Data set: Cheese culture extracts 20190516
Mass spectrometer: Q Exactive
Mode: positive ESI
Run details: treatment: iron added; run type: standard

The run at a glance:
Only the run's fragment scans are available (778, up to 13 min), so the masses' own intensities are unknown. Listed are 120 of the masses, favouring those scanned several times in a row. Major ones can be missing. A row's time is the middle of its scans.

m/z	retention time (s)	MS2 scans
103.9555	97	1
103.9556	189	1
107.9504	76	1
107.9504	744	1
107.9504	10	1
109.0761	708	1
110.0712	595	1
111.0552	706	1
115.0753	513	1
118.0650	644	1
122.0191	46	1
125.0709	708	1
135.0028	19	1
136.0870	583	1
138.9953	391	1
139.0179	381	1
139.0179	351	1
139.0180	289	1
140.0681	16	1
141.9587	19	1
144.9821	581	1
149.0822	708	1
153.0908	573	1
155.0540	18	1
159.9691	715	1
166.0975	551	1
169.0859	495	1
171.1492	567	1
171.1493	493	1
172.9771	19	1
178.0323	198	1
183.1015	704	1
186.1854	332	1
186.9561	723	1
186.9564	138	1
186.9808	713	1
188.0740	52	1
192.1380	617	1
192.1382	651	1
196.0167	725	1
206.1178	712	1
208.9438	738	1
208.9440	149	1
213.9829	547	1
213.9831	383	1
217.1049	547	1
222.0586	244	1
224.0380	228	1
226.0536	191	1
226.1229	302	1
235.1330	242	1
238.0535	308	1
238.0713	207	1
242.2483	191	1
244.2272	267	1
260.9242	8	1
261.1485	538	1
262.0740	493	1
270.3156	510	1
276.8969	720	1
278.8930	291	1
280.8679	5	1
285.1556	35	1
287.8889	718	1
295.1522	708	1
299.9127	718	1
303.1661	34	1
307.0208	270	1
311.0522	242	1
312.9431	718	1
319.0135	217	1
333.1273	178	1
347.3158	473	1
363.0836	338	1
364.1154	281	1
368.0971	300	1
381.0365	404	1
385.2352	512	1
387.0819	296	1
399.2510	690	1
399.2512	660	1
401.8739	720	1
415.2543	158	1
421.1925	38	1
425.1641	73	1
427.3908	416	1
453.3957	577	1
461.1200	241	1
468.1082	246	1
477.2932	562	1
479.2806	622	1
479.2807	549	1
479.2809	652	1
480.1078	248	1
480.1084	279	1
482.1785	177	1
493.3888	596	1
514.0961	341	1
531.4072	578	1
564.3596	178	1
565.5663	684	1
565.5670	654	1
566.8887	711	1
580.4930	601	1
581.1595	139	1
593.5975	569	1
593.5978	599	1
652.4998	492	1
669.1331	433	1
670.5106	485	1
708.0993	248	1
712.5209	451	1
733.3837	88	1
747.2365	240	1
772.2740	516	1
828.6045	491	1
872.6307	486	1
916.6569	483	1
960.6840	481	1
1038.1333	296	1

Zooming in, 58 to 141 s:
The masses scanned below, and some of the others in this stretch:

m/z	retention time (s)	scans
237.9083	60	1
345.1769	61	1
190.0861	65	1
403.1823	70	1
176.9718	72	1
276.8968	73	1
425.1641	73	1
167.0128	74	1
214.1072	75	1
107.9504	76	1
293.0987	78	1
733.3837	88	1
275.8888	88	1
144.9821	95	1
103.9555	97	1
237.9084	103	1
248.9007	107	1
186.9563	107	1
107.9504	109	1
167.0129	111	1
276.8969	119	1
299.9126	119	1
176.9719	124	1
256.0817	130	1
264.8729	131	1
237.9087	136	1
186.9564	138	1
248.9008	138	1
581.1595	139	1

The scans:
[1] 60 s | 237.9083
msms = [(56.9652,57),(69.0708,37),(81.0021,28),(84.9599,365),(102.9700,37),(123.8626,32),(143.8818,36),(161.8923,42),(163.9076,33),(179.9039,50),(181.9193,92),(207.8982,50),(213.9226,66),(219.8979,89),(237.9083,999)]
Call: Reads as inorganic or metal-containing ion.

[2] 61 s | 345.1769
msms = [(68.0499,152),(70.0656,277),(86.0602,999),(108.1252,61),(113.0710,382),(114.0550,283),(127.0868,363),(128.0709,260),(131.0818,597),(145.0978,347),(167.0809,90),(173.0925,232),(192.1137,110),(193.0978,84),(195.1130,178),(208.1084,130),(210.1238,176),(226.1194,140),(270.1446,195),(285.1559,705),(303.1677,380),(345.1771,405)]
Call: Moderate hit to Rhodotorulic acid, CC(=O)N(O)CCCC1NC(=O)C(CCCN(O)C(C)=O)NC1=O; C14H24N4O6 as [M+H]+. The formula is firmer than the structure.
Peak assignments: m/z 68.0499 C4H6N+ | m/z 70.0656 C4H8N+ | m/z 86.0602 C4H8NO+ | m/z 113.0710 C5H9N2O+ | m/z 114.0550 C5H8NO2+ | m/z 127.0868 C6H11N2O+ | m/z 128.0709 C6H10NO2+ | m/z 131.0818 C5H11N2O2+ | m/z 145.0978 C6H13N2O2+ | m/z 167.0809 C8H11N2O2+ | m/z 173.0925 C7H13N2O3+ | m/z 192.1137 C10H14N3O+ | m/z 193.0978 C10H13N2O2+ | m/z 195.1130 C10H15N2O2+ | m/z 208.1084 C10H14N3O2+ | m/z 210.1238 C10H16N3O2+ | m/z 226.1194 C10H16N3O3+ | m/z 270.1446 C12H20N3O4+ | m/z 285.1559 C12H21N4O4+ | m/z 303.1677 C12H23N4O5+ | m/z 345.1771 C14H25N4O6+ precursor

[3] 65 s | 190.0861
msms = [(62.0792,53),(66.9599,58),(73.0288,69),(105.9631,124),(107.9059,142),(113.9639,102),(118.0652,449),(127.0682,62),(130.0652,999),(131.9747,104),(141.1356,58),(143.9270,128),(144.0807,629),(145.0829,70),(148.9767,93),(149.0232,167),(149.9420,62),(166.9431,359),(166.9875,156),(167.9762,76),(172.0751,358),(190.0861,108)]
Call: Best ion formula, uncertain: C11H12NO2+. This spectrum alone may not be enough to confirm it.
Ranked candidates for C11H11NO2 [M+H]+: 2-hydroxy-3-(1H-indol-3-yl)propanal, O=CC(O)Cc1c[nH]c2ccccc12: 0.18 | 2-hydroxy-3-(1H-indol-2-yl)propanal, O=CC(O)Cc1cc2ccccc2[nH]1: 0.04 | not listed: 0.78
Peak assignments: m/z 73.0288 C3H5O2+ | m/z 118.0652 C8H8N+ | m/z 130.0652 C9H8N+ | m/z 144.0807 C10H10N+ | m/z 172.0751 C11H10NO+ | m/z 190.0861 C11H12NO2+ precursor

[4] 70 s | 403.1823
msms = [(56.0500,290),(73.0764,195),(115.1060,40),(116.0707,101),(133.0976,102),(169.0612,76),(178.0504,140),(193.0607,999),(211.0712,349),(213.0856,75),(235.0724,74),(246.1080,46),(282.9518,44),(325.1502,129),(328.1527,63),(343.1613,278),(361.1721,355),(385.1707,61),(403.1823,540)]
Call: Likely formula C16H26N4O8 ([M+H]+, ion C16H27N4O8+).
Peak assignments: m/z 56.0500 C3H6N+ | m/z 73.0764 C3H9N2+ | m/z 116.0707 C5H10NO2+ | m/z 133.0976 C5H13N2O2+ | m/z 169.0612 C7H9N2O3+ | m/z 178.0504 C9H8NO3+ | m/z 193.0607 C9H9N2O3+ | m/z 211.0712 C9H11N2O4+ | m/z 246.1080 C9H16N3O5+ | m/z 325.1502 C14H21N4O5+ | m/z 343.1613 C14H23N4O6+ | m/z 361.1721 C14H25N4O7+ | m/z 385.1707 C16H25N4O7+ | m/z 403.1823 C16H27N4O8+ precursor

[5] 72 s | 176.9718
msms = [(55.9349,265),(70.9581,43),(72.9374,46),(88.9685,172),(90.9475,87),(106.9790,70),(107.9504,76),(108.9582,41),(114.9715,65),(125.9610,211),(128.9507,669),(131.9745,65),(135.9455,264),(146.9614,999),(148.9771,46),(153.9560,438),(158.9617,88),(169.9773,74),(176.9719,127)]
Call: Reads as inorganic or metal-containing ion.

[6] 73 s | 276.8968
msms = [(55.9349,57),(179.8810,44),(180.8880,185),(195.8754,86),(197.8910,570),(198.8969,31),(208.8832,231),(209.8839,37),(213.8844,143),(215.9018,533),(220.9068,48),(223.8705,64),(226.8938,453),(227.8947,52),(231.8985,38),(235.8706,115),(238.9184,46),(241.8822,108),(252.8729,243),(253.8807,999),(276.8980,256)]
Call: Reads as inorganic or metal-containing ion.

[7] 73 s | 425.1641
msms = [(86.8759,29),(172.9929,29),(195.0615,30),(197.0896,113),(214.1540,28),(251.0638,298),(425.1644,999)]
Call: Comes out with scan 4, and the two masses fit one molecule, C16H26N4O8, as [M+H]+ there and [M+Na]+ here. So this ion is probably C16H26N4NaO8+.
Peak assignments: m/z 195.0615 C5H11N2O6+ | m/z 197.0896 C7H14N2NaO3+ | m/z 214.1540 C8H21N3NaO2+ | m/z 425.1644 C16H26N4NaO8+ precursor

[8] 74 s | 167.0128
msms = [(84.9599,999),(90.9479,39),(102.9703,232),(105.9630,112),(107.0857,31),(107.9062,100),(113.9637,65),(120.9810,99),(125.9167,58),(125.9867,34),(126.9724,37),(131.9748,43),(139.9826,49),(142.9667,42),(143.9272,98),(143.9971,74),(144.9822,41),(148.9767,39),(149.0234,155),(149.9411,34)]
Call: Reads as inorganic or metal-containing ion.

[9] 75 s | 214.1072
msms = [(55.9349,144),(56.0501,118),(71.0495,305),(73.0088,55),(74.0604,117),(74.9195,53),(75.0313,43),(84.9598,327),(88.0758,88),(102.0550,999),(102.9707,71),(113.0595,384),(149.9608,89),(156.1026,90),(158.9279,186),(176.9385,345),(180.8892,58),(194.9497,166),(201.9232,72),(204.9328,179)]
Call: Best ion formula, uncertain: C10H16NO4+. This spectrum alone may not be enough to confirm it.
Ranked candidates for C10H15NO4 [M+H]+: 3-oxo-C6-homoserine lactone, CCCC(=O)CC(=O)NC1CCOC1=O: 0.32 | O=C(CC=CCCO)NC1CCOC1=O (in silico): 0.04 | not listed: 0.64
Peak assignments: m/z 56.0501 C3H6N+ | m/z 71.0495 C4H7O+ | m/z 74.0604 C3H8NO+ | m/z 88.0758 C4H10NO+ | m/z 102.0550 C4H8NO2+ | m/z 113.0595 C6H9O2+ | m/z 156.1026 C8H14NO2+

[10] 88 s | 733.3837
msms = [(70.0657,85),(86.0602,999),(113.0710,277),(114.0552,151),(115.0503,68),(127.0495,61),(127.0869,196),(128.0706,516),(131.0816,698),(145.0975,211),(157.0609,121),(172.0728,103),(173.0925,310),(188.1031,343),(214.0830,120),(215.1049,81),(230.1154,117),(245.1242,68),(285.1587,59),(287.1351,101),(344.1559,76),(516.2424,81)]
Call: Likely formula C29H52N10O12 ([M+H]+, ion C29H53N10O12+).
Peak assignments: m/z 70.0657 C4H8N+ | m/z 86.0602 C4H8NO+ | m/z 113.0710 C5H9N2O+ | m/z 114.0552 C5H8NO2+ | m/z 115.0503 C4H7N2O2+ | m/z 127.0495 C5H7N2O2+ | m/z 127.0869 C6H11N2O+ | m/z 128.0706 C6H10NO2+ | m/z 131.0816 C5H11N2O2+ | m/z 145.0975 C6H13N2O2+ | m/z 157.0609 C6H9N2O3+ | m/z 173.0925 C7H13N2O3+ | m/z 188.1031 C7H14N3O3+ | m/z 215.1049 C10H11N6+ | m/z 230.1154 C10H12N7+ | m/z 245.1242 C9H17N4O4+

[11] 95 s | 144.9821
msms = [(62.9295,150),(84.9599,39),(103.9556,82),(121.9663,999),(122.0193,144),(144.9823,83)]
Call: Reads as inorganic or metal-containing ion.

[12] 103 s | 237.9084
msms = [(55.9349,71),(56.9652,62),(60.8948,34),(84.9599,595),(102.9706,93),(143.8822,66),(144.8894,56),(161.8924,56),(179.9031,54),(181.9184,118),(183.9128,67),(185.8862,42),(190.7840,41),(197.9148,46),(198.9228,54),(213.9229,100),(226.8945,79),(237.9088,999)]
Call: Reads as inorganic or metal-containing ion.

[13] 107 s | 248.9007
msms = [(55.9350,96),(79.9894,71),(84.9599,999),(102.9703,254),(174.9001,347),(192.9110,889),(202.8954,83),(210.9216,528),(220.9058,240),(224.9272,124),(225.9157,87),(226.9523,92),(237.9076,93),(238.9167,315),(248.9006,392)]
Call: Reads as inorganic or metal-containing ion.

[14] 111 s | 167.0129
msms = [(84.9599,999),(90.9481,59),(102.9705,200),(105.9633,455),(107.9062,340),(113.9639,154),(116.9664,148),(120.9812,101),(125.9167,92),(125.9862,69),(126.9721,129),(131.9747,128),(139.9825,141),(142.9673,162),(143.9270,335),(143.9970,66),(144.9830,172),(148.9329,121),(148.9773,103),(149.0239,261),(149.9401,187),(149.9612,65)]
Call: Reads as inorganic or metal-containing ion.

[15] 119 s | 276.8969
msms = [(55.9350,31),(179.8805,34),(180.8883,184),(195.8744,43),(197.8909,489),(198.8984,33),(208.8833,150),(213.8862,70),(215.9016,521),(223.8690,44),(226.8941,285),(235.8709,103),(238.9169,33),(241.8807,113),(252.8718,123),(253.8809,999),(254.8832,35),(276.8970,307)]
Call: Reads as inorganic or metal-containing ion.

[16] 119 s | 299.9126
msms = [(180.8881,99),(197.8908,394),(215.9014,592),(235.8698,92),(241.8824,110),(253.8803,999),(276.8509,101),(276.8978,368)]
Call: Reads as inorganic or metal-containing ion.

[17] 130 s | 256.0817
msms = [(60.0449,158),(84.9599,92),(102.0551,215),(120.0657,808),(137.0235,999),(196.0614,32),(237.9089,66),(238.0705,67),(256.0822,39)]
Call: [M+H]+, C11H13NO6, COC(=O)C(CO)N=C(O)c1cccc(O)c1O, methyl 2-[(2,3-dihydroxybenzoyl)amino]-3-hydroxypropanoate [level 2].
Peak assignments: m/z 60.0449 C2H6NO+ | m/z 102.0551 C4H8NO2+ | m/z 120.0657 C4H10NO3+ | m/z 137.0235 C7H5O3+ | m/z 238.0705 C11H12NO5+ | m/z 256.0822 C11H14NO6+ precursor

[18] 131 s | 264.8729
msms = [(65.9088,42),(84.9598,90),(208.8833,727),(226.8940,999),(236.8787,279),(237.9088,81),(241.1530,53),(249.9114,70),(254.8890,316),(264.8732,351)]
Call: Reads as inorganic or metal-containing ion.

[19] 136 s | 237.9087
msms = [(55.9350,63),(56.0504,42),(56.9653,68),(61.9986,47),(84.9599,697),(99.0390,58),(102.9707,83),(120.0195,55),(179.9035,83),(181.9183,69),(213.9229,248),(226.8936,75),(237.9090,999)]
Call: Reads as inorganic or metal-containing ion.

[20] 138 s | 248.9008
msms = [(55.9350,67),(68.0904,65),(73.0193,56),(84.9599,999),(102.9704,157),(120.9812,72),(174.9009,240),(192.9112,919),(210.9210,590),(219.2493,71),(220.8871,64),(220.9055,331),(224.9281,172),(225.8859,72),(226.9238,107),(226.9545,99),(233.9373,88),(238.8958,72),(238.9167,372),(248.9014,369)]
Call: Reads as inorganic or metal-containing ion.

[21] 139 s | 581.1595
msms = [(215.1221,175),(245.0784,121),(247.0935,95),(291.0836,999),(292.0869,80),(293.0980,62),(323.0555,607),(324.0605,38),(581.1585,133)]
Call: The ion at 291.0836 would be the monomer if this is a proton-bound dimer.

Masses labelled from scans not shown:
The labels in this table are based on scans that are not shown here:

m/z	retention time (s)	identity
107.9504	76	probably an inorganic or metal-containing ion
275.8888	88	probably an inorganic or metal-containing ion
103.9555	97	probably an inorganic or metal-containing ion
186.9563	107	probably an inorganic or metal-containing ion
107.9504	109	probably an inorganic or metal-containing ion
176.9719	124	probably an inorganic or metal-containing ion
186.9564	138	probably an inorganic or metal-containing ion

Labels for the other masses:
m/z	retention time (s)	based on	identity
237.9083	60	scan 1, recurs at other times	probably an inorganic or metal-containing ion (perhaps background, or a peak's tail)
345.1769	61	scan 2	tentatively Rhodotorulic acid or an isomer, C14H24N4O6 [M+H]+
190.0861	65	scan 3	tentatively C11H12NO2+
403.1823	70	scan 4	probably C16H26N4O8 [M+H]+
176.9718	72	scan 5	probably an inorganic or metal-containing ion
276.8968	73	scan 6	probably an inorganic or metal-containing ion
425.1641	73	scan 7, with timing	probably [M+Na]+ of the molecule that gives 403.1823 (C16H26N4O8)
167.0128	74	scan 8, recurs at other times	probably an inorganic or metal-containing ion (perhaps background, or a peak's tail)
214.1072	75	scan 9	tentatively C10H16NO4+
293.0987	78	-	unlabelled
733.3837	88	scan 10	probably C29H52N10O12 [M+H]+
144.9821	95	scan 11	probably an inorganic or metal-containing ion
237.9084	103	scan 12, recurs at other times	probably an inorganic or metal-containing ion (perhaps background, or a peak's tail)
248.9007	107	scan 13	probably an inorganic or metal-containing ion
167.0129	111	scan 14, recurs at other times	probably an inorganic or metal-containing ion (perhaps background, or a peak's tail)
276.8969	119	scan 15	probably an inorganic or metal-containing ion
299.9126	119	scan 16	probably an inorganic or metal-containing ion
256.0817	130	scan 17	putatively methyl 2-[(2,3-dihydroxybenzoyl)amino]-3-hydroxypropanoate, C11H13NO6 [M+H]+
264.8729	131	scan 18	probably an inorganic or metal-containing ion
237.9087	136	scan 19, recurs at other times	probably an inorganic or metal-containing ion (perhaps background, or a peak's tail)
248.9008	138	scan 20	probably an inorganic or metal-containing ion
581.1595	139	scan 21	unlabelled

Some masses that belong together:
- At 70 s, 2 masses probably come from one molecule, C16H26N4O8: 403.1823 [M+H]+ and 425.1641 [M+Na]+.